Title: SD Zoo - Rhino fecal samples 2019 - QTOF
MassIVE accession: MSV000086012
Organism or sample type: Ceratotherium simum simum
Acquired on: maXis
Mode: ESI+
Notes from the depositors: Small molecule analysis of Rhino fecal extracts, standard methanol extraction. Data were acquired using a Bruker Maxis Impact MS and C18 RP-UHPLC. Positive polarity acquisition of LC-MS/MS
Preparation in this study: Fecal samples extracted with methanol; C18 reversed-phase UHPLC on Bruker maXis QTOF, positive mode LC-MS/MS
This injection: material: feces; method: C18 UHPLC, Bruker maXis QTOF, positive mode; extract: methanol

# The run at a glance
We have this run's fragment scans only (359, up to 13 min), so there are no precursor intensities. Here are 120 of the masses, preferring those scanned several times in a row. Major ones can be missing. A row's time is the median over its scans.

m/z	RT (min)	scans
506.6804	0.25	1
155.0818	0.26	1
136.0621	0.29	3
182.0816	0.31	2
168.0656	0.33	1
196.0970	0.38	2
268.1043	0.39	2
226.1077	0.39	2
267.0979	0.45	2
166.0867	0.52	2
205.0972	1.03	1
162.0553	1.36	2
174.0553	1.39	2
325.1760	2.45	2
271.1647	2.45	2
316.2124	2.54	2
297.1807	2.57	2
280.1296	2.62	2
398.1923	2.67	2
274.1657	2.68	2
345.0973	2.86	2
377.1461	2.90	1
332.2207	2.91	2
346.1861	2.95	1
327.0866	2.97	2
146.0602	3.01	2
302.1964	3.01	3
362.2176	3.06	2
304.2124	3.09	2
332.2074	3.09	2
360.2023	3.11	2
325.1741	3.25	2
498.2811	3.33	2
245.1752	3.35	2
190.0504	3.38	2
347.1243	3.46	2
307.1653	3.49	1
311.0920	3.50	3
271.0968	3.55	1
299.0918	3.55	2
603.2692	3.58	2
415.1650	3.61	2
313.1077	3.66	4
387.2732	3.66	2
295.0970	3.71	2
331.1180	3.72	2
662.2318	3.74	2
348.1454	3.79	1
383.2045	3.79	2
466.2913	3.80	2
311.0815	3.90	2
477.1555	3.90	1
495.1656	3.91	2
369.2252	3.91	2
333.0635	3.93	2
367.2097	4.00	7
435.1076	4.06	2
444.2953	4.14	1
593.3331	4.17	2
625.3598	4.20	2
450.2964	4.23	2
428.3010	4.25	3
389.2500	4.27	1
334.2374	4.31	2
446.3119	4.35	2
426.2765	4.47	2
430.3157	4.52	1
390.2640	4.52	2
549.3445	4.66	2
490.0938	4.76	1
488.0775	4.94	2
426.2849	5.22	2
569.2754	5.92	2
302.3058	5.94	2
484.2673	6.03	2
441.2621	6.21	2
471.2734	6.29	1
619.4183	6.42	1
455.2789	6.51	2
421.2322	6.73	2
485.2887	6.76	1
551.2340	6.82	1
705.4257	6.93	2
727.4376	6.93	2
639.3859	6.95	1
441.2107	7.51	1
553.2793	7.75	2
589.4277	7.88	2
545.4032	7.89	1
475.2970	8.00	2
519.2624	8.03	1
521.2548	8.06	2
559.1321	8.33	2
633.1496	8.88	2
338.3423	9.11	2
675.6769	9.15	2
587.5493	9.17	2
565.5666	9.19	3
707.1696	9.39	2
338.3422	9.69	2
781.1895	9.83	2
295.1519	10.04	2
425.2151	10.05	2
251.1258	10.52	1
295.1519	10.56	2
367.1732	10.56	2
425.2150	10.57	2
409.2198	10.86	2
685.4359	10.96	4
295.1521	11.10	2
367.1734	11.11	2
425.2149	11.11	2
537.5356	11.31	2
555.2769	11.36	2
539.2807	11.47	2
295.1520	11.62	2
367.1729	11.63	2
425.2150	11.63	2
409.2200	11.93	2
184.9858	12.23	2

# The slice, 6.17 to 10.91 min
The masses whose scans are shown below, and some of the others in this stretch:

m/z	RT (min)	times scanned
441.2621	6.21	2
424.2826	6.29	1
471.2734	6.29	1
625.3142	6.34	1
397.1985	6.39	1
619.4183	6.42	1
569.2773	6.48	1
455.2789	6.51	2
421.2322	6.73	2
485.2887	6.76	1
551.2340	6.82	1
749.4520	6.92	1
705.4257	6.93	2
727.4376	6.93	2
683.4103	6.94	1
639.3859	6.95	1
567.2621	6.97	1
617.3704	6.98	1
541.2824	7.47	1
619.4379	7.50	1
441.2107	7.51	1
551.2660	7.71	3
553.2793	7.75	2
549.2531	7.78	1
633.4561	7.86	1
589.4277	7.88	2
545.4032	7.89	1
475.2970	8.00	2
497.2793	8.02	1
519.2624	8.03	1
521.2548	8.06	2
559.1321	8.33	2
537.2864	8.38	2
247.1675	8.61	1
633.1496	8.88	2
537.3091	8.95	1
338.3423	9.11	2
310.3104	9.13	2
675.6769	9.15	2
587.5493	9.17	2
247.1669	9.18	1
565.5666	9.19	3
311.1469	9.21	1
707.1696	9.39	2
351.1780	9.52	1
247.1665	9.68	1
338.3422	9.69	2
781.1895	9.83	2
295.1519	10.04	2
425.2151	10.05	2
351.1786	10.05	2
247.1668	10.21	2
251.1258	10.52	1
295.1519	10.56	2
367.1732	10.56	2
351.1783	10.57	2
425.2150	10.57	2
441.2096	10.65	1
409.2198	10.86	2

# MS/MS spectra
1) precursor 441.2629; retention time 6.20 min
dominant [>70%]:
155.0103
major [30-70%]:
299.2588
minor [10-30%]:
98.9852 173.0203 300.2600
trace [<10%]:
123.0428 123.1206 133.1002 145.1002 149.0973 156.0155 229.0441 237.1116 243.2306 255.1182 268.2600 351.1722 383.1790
A weak lead: LPG O-14:1, C20H41O8P, [M+H]+. A better scan would help confirm this.
Annotated peaks: m/z 98.9852 H4O4P+; m/z 149.0973 C10H13O+; m/z 155.0103 C3H8O5P+; m/z 173.0203 C3H10O6P+; m/z 237.1116 C13H17O4+; m/z 299.2588 C18H35O3+

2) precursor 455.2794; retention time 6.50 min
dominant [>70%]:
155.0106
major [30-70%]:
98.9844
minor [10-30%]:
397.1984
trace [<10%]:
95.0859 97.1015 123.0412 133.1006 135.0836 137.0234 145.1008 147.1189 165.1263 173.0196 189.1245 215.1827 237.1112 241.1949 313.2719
Ion C21H44O8P+, likely [M+H]+ of C21H43O8P; structure open.
Annotated peaks: m/z 95.0859 C7H11+; m/z 97.1015 C7H13+; m/z 98.9844 H4O4P+; m/z 133.1006 C10H13+; m/z 155.0106 C3H8O5P+; m/z 241.1949 C18H25+; m/z 397.1984 C17H34O8P+ (C4H10 lost)

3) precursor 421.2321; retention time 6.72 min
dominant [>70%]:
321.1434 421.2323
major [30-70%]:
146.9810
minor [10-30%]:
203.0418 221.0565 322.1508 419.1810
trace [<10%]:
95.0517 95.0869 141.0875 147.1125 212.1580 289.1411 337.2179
Composition C18H39NaO7P+; not identified further. A better scan would help confirm this.

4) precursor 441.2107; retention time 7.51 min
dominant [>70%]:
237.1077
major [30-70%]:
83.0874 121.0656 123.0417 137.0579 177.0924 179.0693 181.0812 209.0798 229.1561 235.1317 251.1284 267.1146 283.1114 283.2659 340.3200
Ion C20H34NaO9+, likely [M+Na]+ of C20H34O9; structure open. A better scan would help confirm this.
Annotated peaks: m/z 121.0656 C8H9O+; m/z 123.0417 C5H8NaO2+; m/z 137.0579 C6H10NaO2+; m/z 177.0924 C11H13O2+; m/z 179.0693 C8H12NaO3+; m/z 209.0798 C9H14NaO4+; m/z 229.1561 C14H22NaO+; m/z 235.1317 C12H20NaO3+; m/z 251.1284 C14H19O4+

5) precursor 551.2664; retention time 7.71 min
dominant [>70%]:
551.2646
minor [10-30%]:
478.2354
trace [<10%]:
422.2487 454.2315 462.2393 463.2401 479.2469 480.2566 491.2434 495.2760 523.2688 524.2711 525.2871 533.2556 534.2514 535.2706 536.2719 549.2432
Ion formula probably C33H35N4O4+.
Annotated peaks: m/z 422.2487 C30H32NO+; m/z 454.2315 C32H28N3+; m/z 462.2393 C27H32N3O4+ (C6H3N lost); m/z 463.2401 C31H31N2O2+ (C2H4N2O2 lost); m/z 478.2354 C30H30N4O2+•; m/z 479.2469 C30H31N4O2+ (C3H4O2 lost); m/z 480.2566 C32H34NO3+ (CHN3O lost); m/z 491.2434 C31H31N4O2+ (C2H4O2 lost); m/z 495.2760 C31H35N4O2+ (C2O2 lost); m/z 523.2688 C32H35N4O3+ (CO lost); m/z 533.2556 C33H33N4O3+ (H2O lost); m/z 551.2646 C33H35N4O4+ (precursor)

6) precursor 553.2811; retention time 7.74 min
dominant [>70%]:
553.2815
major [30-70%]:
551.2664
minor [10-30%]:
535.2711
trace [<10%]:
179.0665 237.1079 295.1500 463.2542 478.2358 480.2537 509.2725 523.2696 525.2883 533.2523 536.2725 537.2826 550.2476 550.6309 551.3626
Precursor loses H2O to 535.2711, CH2O to 523.2696.

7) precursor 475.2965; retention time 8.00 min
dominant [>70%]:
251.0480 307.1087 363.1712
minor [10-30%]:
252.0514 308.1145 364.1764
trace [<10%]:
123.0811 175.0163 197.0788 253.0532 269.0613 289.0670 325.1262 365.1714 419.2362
Ion C28H44O4P+, likely [M+H]+ of C28H43O4P; structure open. Likely class: Organic phosphoric acids and derivatives.
Annotated peaks: m/z 251.0480 C12H12O4P+; m/z 307.1087 C16H20O4P+; m/z 363.1712 C20H28O4P+; m/z 419.2362 C24H36O4P+ (C4H8 lost)

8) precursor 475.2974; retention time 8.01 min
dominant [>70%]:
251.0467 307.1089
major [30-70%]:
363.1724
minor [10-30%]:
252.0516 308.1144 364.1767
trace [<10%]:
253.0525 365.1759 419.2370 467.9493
Ion C28H44O4P+, likely [M+H]+ of C28H43O4P; structure open.
Annotated peaks: m/z 251.0467 C12H12O4P+; m/z 307.1089 C16H20O4P+; m/z 363.1724 C20H28O4P+; m/z 419.2370 C24H36O4P+ (C4H8 lost)

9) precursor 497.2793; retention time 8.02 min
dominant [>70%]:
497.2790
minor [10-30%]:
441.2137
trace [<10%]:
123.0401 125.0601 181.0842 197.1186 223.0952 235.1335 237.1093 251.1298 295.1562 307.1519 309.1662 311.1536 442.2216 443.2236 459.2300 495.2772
Comes out with scan 7, and the two masses fit one molecule, C28H43O4P, as [M+H]+ there and [M+Na]+ here. Going by this scan only: Ion formula probably C24H41N4O5S+. A better scan would help confirm this.
Annotated peaks: m/z 123.0401 C2H7N2O4+; m/z 125.0601 C7H9O2+; m/z 181.0842 C8H11N3O2+•; m/z 197.1186 C11H17O3+; m/z 223.0952 C10H13N3O3+•; m/z 235.1335 C14H19O3+; m/z 307.1519 C21H23S+; m/z 311.1536 C14H23N4O2S+; m/z 443.2236 C24H33N3O3S+•

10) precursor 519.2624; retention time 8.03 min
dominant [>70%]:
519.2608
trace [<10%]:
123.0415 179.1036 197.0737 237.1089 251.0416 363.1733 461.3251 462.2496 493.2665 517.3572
Appears at about the same time as scan 7, and the two masses fit one molecule, C28H43O4P, as [M+H]+ there and [M+2Na-H]+ here. From this scan alone: [M+Na]+ of C24H40N4O5S; best candidate, uncertain: Cc1c(C)c(S(=O)(=O)NC(N)=NCCCC(N)C(=O)OC(C)(C)C)c(C)c2c1OC(C)(C)CC2. This ion alone may not settle the call.

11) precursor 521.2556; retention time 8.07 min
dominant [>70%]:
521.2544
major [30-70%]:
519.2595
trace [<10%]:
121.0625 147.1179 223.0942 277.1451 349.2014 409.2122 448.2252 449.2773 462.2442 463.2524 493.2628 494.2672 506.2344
Precursor loses CO to 493.2628. Fragments with one fitting formula: 147.1179 C11H15+.

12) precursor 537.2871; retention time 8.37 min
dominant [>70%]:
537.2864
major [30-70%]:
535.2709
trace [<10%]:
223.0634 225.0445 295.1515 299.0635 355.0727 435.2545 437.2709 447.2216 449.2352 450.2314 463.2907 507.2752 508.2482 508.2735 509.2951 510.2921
Ion formula probably C33H37N4O3+. A better scan would help confirm this.

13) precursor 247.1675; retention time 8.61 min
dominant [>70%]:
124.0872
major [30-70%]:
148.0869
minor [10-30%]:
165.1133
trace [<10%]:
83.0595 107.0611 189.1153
Ion formula probably C12H19N6+.
Annotated peaks: m/z 83.0595 C4H7N2+; m/z 107.0611 C6H7N2+; m/z 124.0872 C6H10N3+; m/z 148.0869 C8H10N3+ (C4H9N3 lost); m/z 165.1133 C8H13N4+ (C4H6N2 lost); m/z 189.1153 C10H13N4+ (C2H6N2 lost)

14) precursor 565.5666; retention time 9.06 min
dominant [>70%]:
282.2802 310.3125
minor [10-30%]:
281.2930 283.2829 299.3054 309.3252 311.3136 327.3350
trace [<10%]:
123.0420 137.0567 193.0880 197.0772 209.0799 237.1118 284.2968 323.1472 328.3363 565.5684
Ion C36H73N2O2+, likely [M+H]+ of C36H72N2O2; structure open. A better scan would help confirm this.
Ranked candidates for C36H72N2O2 [M+H]+: N-[2-(hexadecanoylamino)ethyl]octadecanamide, CCCCCCCCCCCCCCCCCC(=O)NCCNC(=O)CCCCCCCCCCCCCCC: 0.22; N-[4-(hexadecanoylamino)butyl]hexadecanamide, CCCCCCCCCCCCCCCC(=O)NCCCCNC(=O)CCCCCCCCCCCCCCC: 0.11; none of these: 0.67
Annotated peaks: m/z 282.2802 C18H36NO+; m/z 284.2968 C18H38NO+; m/z 299.3054 C18H39N2O+; m/z 309.3252 C20H41N2+; m/z 310.3125 C20H40NO+; m/z 565.5684 C36H73N2O2+ (precursor)

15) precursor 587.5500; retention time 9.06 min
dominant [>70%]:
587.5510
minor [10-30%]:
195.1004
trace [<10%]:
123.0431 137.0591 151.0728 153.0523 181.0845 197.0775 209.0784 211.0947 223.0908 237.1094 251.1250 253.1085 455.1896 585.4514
Elutes with scan 14, and the two masses fit one molecule, C36H72N2O2, as [M+H]+ there and [M+Na]+ here. That would make the ion C36H72N2NaO2+.

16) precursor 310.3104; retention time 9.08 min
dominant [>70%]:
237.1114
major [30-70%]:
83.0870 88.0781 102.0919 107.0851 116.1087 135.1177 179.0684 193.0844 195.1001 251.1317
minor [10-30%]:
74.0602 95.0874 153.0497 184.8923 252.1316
Composition C20H40NO+; not identified further. A better scan would help confirm this. Much of the strong signal is not assigned to this ion.

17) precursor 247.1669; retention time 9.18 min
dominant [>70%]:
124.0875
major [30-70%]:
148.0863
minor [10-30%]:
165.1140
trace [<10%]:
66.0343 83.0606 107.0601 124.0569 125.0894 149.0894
Ion formula probably C12H19N6+.
Annotated peaks: m/z 83.0606 C4H7N2+; m/z 107.0601 C6H7N2+; m/z 124.0875 C6H10N3+; m/z 148.0863 C8H10N3+ (C4H9N3 lost); m/z 165.1140 C8H13N4+ (C4H6N2 lost)

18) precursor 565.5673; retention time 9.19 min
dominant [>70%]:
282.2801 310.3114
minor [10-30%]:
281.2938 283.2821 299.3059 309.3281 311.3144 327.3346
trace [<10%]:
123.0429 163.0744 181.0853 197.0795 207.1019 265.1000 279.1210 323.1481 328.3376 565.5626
[M+H]+ of C36H72N2O2; probably N-[2-(hexadecanoylamino)ethyl]octadecanamide, CCCCCCCCCCCCCCCCCC(=O)NCCNC(=O)CCCCCCCCCCCCCCC or a near isomer. A better scan would help confirm this.
Annotated peaks: m/z 282.2801 C18H36NO+; m/z 299.3059 C18H39N2O+; m/z 309.3281 C20H41N2+; m/z 310.3114 C20H40NO+; m/z 565.5626 C36H73N2O2+ (precursor)

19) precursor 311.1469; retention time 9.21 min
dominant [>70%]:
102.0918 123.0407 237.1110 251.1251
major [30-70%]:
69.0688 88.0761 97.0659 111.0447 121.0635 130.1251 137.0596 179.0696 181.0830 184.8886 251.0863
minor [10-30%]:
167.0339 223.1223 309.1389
Ion formula probably C14H24NaO6+.
Annotated peaks: m/z 97.0659 C6H9O+; m/z 111.0447 C6H7O2+; m/z 121.0635 C6H10NaO+; m/z 137.0596 C8H9O2+; m/z 167.0339 C8H7O4+; m/z 179.0696 C8H12NaO3+; m/z 181.0830 C8H14NaO3+; m/z 237.1110 C11H18NaO4+ (C3H6O2 lost); m/z 251.1251 C12H20NaO4+ (C2H4O2 lost)

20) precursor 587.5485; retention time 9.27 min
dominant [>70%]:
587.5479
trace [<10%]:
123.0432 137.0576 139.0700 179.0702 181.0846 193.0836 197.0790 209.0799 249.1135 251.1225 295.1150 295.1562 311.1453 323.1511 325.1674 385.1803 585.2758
Appears at about the same time as scan 18, and together they fit one molecule, C36H72N2O2, as [M+H]+ there and [M+Na]+ here. That would make the ion C36H72N2NaO2+.

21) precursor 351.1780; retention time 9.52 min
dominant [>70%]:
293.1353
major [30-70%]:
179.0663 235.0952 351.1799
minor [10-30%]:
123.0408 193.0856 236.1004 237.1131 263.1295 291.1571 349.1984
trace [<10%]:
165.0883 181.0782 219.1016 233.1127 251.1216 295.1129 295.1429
Ion C17H28NaO6+, likely [M+Na]+ of C17H28O6; structure open.
Annotated peaks: m/z 165.0883 C8H14NaO2+; m/z 193.0856 C11H13O3+; m/z 235.0952 C11H16NaO4+; m/z 237.1131 C13H17O4+; m/z 263.1295 C15H19O4+; m/z 291.1571 C15H24NaO4+ (C2H4O2 lost); m/z 293.1353 C14H22NaO5+ (C3H6O lost); m/z 351.1799 C17H28NaO6+ (precursor)

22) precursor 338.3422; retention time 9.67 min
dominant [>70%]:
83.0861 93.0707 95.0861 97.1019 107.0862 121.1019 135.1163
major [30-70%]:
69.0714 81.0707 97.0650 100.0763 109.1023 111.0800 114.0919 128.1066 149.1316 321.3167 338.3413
Ion C22H44NO+, likely [M+H]+ of C22H43NO; structure open. Likely class: Fatty Acyls.
Annotated peaks: m/z 81.0707 C6H9+; m/z 83.0861 C6H11+; m/z 93.0707 C7H9+; m/z 95.0861 C7H11+; m/z 97.0650 C6H9O+; m/z 97.1019 C7H13+; m/z 100.0763 C5H10NO+; m/z 107.0862 C8H11+; m/z 109.1023 C8H13+; m/z 111.0800 C7H11O+; m/z 114.0919 C6H12NO+; m/z 121.1019 C9H13+; m/z 128.1066 C7H14NO+; m/z 135.1163 C10H15+; m/z 321.3167 C22H41O+ (NH3 lost); m/z 338.3413 C22H44NO+ (precursor)

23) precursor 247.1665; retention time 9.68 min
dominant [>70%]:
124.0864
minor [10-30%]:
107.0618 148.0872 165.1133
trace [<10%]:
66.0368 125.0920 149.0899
Ion formula probably C12H19N6+.
Annotated peaks: m/z 107.0618 C6H7N2+; m/z 124.0864 C6H10N3+; m/z 148.0872 C8H10N3+ (C4H9N3 lost); m/z 165.1133 C8H13N4+ (C4H6N2 lost)

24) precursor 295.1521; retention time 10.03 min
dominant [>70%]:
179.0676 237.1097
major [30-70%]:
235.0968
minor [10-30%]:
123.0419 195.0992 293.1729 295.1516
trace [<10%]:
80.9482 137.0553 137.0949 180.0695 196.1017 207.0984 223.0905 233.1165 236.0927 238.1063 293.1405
Ion formula probably C14H24NaO5+.
Ranked candidates for C14H24O5 [M+Na]+: 1,2-bis[(4S)-2,2-dimethyl-1,3-dioxolan-4-yl]but-3-en-2-ol, C=CC(O)(CC1COC(C)(C)O1)C1COC(C)(C)O1: 0.16; none of these: 0.84
Annotated peaks: m/z 123.0419 C5H8NaO2+; m/z 137.0949 C7H14NaO+; m/z 179.0676 C8H12NaO3+; m/z 195.0992 C9H16NaO3+; m/z 207.0984 C10H16NaO3+ (C4H8O2 lost); m/z 237.1097 C11H18NaO4+ (C3H6O lost); m/z 295.1516 C14H24NaO5+ (precursor)

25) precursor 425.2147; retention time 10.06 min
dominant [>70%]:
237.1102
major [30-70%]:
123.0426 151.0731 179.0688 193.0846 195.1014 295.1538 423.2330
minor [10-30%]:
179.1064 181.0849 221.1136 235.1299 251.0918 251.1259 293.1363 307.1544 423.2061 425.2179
Ion C20H34NaO8+, likely [M+Na]+ of C20H34O8; structure open.
Annotated peaks: m/z 123.0426 C5H8NaO2+; m/z 151.0731 C7H12NaO2+; m/z 179.0688 C8H12NaO3+; m/z 179.1064 C11H15O2+; m/z 181.0849 C8H14NaO3+; m/z 193.0846 C9H14NaO3+; m/z 195.1014 C11H15O3+; m/z 235.1299 C12H20NaO3+; m/z 237.1102 C11H18NaO4+; m/z 251.1259 C12H20NaO4+; m/z 293.1363 C14H22NaO5+; m/z 425.2179 C20H34NaO8+ (precursor)

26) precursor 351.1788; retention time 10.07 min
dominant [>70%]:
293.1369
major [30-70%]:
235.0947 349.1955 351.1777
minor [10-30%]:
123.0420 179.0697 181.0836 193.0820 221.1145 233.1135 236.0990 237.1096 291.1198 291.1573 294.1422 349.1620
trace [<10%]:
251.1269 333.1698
Ion C17H28NaO6+, likely [M+Na]+ of C17H28O6; structure open.
Annotated peaks: m/z 123.0420 C5H8NaO2+; m/z 179.0697 C10H11O3+; m/z 181.0836 C8H14NaO3+; m/z 221.1145 C11H18NaO3+; m/z 235.0947 C11H16NaO4+; m/z 237.1096 C11H18NaO4+; m/z 291.1198 C14H20NaO5+ (C3H8O lost); m/z 291.1573 C15H24NaO4+ (C2H4O2 lost); m/z 293.1369 C14H22NaO5+ (C3H6O lost); m/z 333.1698 C17H26NaO5+ (H2O lost); m/z 351.1777 C17H28NaO6+ (precursor)

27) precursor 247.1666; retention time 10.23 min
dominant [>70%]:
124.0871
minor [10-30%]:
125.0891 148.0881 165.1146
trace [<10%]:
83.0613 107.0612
Ion formula probably C12H19N6+.
Annotated peaks: m/z 83.0613 C4H7N2+; m/z 107.0612 C6H7N2+; m/z 124.0871 C6H10N3+; m/z 148.0881 C8H10N3+ (C4H9N3 lost); m/z 165.1146 C8H13N4+ (C4H6N2 lost)

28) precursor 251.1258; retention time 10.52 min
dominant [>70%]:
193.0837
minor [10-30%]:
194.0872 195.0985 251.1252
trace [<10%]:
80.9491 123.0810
Ion C12H20NaO4+, likely [M+Na]+ of C12H20O4; structure open.
Annotated peaks: m/z 123.0810 C8H11O+; m/z 193.0837 C9H14NaO3+ (C3H6O lost); m/z 195.0985 C9H16NaO3+ (C3H4O lost); m/z 251.1252 C12H20NaO4+ (precursor)

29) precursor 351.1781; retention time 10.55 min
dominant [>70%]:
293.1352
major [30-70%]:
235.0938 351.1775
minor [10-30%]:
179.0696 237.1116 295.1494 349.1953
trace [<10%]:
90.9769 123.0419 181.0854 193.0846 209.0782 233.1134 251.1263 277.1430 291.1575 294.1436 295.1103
Ion C17H28NaO6+, likely [M+Na]+ of C17H28O6; structure open.
Annotated peaks: m/z 123.0419 C5H8NaO2+; m/z 181.0854 C10H13O3+; m/z 193.0846 C9H14NaO3+; m/z 209.0782 C9H14NaO4+; m/z 235.0938 C11H16NaO4+; m/z 251.1263 C12H20NaO4+; m/z 291.1575 C15H24NaO4+ (C2H4O2 lost); m/z 293.1352 C14H22NaO5+ (C3H6O lost); m/z 351.1775 C17H28NaO6+ (precursor)

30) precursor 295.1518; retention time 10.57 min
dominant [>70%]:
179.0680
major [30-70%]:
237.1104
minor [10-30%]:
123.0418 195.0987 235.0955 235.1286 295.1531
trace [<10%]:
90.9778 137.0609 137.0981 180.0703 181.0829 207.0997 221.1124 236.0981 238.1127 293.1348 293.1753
Ion formula probably C14H24NaO5+.
Ranked candidates for C14H24O5 [M+Na]+: 1,2-bis[(4S)-2,2-dimethyl-1,3-dioxolan-4-yl]but-3-en-2-ol, C=CC(O)(CC1COC(C)(C)O1)C1COC(C)(C)O1: 0.16; none of these: 0.84
Annotated peaks: m/z 123.0418 C5H8NaO2+; m/z 179.0680 C8H12NaO3+; m/z 181.0829 C8H14NaO3+; m/z 195.0987 C9H16NaO3+; m/z 235.0955 C11H16NaO4+ (C3H8O lost); m/z 237.1104 C11H18NaO4+ (C3H6O lost); m/z 295.1531 C14H24NaO5+ (precursor)

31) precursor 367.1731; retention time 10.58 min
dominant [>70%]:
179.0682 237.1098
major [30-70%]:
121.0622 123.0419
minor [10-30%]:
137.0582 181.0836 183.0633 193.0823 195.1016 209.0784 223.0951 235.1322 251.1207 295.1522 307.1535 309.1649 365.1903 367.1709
Ion C17H28NaO7+, likely [M+Na]+ of C17H28O7; structure open. A better scan would help confirm this.
Annotated peaks: m/z 121.0622 C6H10NaO+; m/z 123.0419 C5H8NaO2+; m/z 137.0582 C6H10NaO2+; m/z 179.0682 C8H12NaO3+; m/z 181.0836 C8H14NaO3+; m/z 183.0633 C7H12NaO4+; m/z 195.1016 C11H15O3+; m/z 209.0784 C9H14NaO4+; m/z 223.0951 C10H16NaO4+; m/z 235.1322 C12H20NaO3+; m/z 237.1098 C11H18NaO4+; m/z 295.1522 C14H24NaO5+ (C3H4O2 lost); m/z 307.1535 C15H24NaO5+ (C2H4O2 lost); m/z 367.1709 C17H28NaO7+ (precursor)

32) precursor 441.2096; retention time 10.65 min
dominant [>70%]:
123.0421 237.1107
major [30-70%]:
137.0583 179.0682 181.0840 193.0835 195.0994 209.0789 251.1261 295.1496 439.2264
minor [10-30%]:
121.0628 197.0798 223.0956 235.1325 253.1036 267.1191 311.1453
Ion C20H34NaO9+, likely [M+Na]+ of C20H34O9; structure open. A better scan would help confirm this.
Annotated peaks: m/z 121.0628 C6H10NaO+; m/z 123.0421 C5H8NaO2+; m/z 137.0583 C6H10NaO2+; m/z 179.0682 C8H12NaO3+; m/z 181.0840 C8H14NaO3+; m/z 193.0835 C9H14NaO3+; m/z 195.0994 C9H16NaO3+; m/z 197.0798 C8H14NaO4+; m/z 209.0789 C9H14NaO4+; m/z 223.0956 C10H16NaO4+; m/z 237.1107 C11H18NaO4+; m/z 251.1261 C12H20NaO4+; m/z 253.1036 C11H18NaO5+; m/z 311.1453 C14H24NaO6+

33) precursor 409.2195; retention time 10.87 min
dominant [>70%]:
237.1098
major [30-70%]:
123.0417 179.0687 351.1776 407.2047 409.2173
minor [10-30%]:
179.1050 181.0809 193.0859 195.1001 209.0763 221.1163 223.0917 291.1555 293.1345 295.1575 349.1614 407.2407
Ion formula probably C20H34NaO7+. The call may need more than this one scan.
Annotated peaks: m/z 123.0417 C5H8NaO2+; m/z 179.0687 C8H12NaO3+; m/z 179.1050 C9H16NaO2+; m/z 193.0859 C11H13O3+; m/z 195.1001 C9H16NaO3+; m/z 237.1098 C11H18NaO4+; m/z 291.1555 C15H24NaO4+; m/z 349.1614 C17H26NaO6+ (C3H8O lost); m/z 351.1776 C17H28NaO6+ (C3H6O lost); m/z 409.2173 C20H34NaO7+ (precursor)

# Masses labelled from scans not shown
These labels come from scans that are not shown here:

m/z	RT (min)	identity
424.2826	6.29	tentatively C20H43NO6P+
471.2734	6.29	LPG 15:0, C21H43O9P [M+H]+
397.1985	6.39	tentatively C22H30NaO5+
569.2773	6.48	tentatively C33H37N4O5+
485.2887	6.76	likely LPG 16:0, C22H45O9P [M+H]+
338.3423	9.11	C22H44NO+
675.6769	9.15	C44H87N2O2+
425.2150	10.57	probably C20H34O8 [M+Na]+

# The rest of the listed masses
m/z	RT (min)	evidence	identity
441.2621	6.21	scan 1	tentatively LPG O-14:1, C20H41O8P [M+H]+
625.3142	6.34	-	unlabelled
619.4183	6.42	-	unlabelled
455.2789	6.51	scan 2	probably C21H43O8P [M+H]+
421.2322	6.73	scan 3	probably C18H39NaO7P+
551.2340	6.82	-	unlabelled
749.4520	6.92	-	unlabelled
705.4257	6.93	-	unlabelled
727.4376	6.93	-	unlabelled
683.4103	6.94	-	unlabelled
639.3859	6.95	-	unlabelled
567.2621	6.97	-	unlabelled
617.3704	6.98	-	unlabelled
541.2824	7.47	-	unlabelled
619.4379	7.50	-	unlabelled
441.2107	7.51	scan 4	probably C20H34O9 [M+Na]+
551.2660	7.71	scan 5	tentatively C33H35N4O4+
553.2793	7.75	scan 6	unlabelled
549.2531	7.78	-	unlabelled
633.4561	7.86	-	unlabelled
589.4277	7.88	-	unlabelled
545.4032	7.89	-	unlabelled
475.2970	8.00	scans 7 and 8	probably C28H43O4P [M+H]+
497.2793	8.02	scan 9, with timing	probably [M+H]+ of the molecule that gives 519.2624 (C24H40N4O5S)
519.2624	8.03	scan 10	tentatively Cc1c(C)c(S(=O)(=O)NC(N)=NCCCC(N)C(=O)OC(C)(C)C)c(C)c2c1OC(C)(C)CC2, C24H40N4O5S [M+Na]+
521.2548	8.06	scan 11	unlabelled
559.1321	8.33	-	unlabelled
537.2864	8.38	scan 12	tentatively C33H37N4O3+
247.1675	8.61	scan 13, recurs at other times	tentatively C12H19N6+ (perhaps background, or a peak's tail)
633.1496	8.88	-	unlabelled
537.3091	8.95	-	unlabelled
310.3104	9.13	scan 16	probably C20H40NO+ (the spectrum may be mixed)
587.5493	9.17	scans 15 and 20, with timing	probably [M+Na]+ of the molecule that gives 565.5666 (likely N-[2-(hexadecanoylamino)ethyl]octadecanamide or an isomer), usually a lab contaminant
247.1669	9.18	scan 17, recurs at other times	tentatively C12H19N6+ (perhaps background, or a peak's tail)
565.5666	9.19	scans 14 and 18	likely N-[2-(hexadecanoylamino)ethyl]octadecanamide or an isomer, C36H72N2O2 [M+H]+, usually a lab contaminant
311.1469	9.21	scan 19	tentatively C14H24NaO6+
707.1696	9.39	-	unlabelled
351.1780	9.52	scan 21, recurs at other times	probably C17H28O6 [M+Na]+ (perhaps background, or a peak's tail)
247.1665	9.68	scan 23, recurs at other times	tentatively C12H19N6+ (perhaps background, or a peak's tail)
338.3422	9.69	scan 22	probably C22H43NO [M+H]+
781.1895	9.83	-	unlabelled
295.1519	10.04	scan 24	tentatively C14H24NaO5+
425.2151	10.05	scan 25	probably C20H34O8 [M+Na]+
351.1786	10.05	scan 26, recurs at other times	probably C17H28O6 [M+Na]+ (perhaps background, or a peak's tail)
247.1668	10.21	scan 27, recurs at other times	tentatively C12H19N6+ (perhaps background, or a peak's tail)
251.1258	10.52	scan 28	probably C12H20O4 [M+Na]+
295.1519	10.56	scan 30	tentatively C14H24NaO5+
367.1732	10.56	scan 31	probably C17H28O7 [M+Na]+
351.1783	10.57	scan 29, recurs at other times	probably C17H28O6 [M+Na]+ (perhaps background, or a peak's tail)
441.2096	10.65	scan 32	probably C20H34O9 [M+Na]+
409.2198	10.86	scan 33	tentatively C20H34NaO7+

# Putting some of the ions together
- At 8.03 min, 2 masses probably come from one molecule, tentatively Cc1c(C)c(S(=O)(=O)NC(N)=NCCCC(N)C(=O)OC(C)(C)C)c(C)c2c1OC(C)(C)CC2 (C24H40N4O5S): 519.2624 [M+Na]+ and 497.2793 [M+H]+.
- At 9.19 min, 2 masses probably come from one molecule, likely N-[2-(hexadecanoylamino)ethyl]octadecanamide or an isomer (C36H72N2O2), usually a lab contaminant: 565.5666 [M+H]+ and 587.5493 [M+Na]+.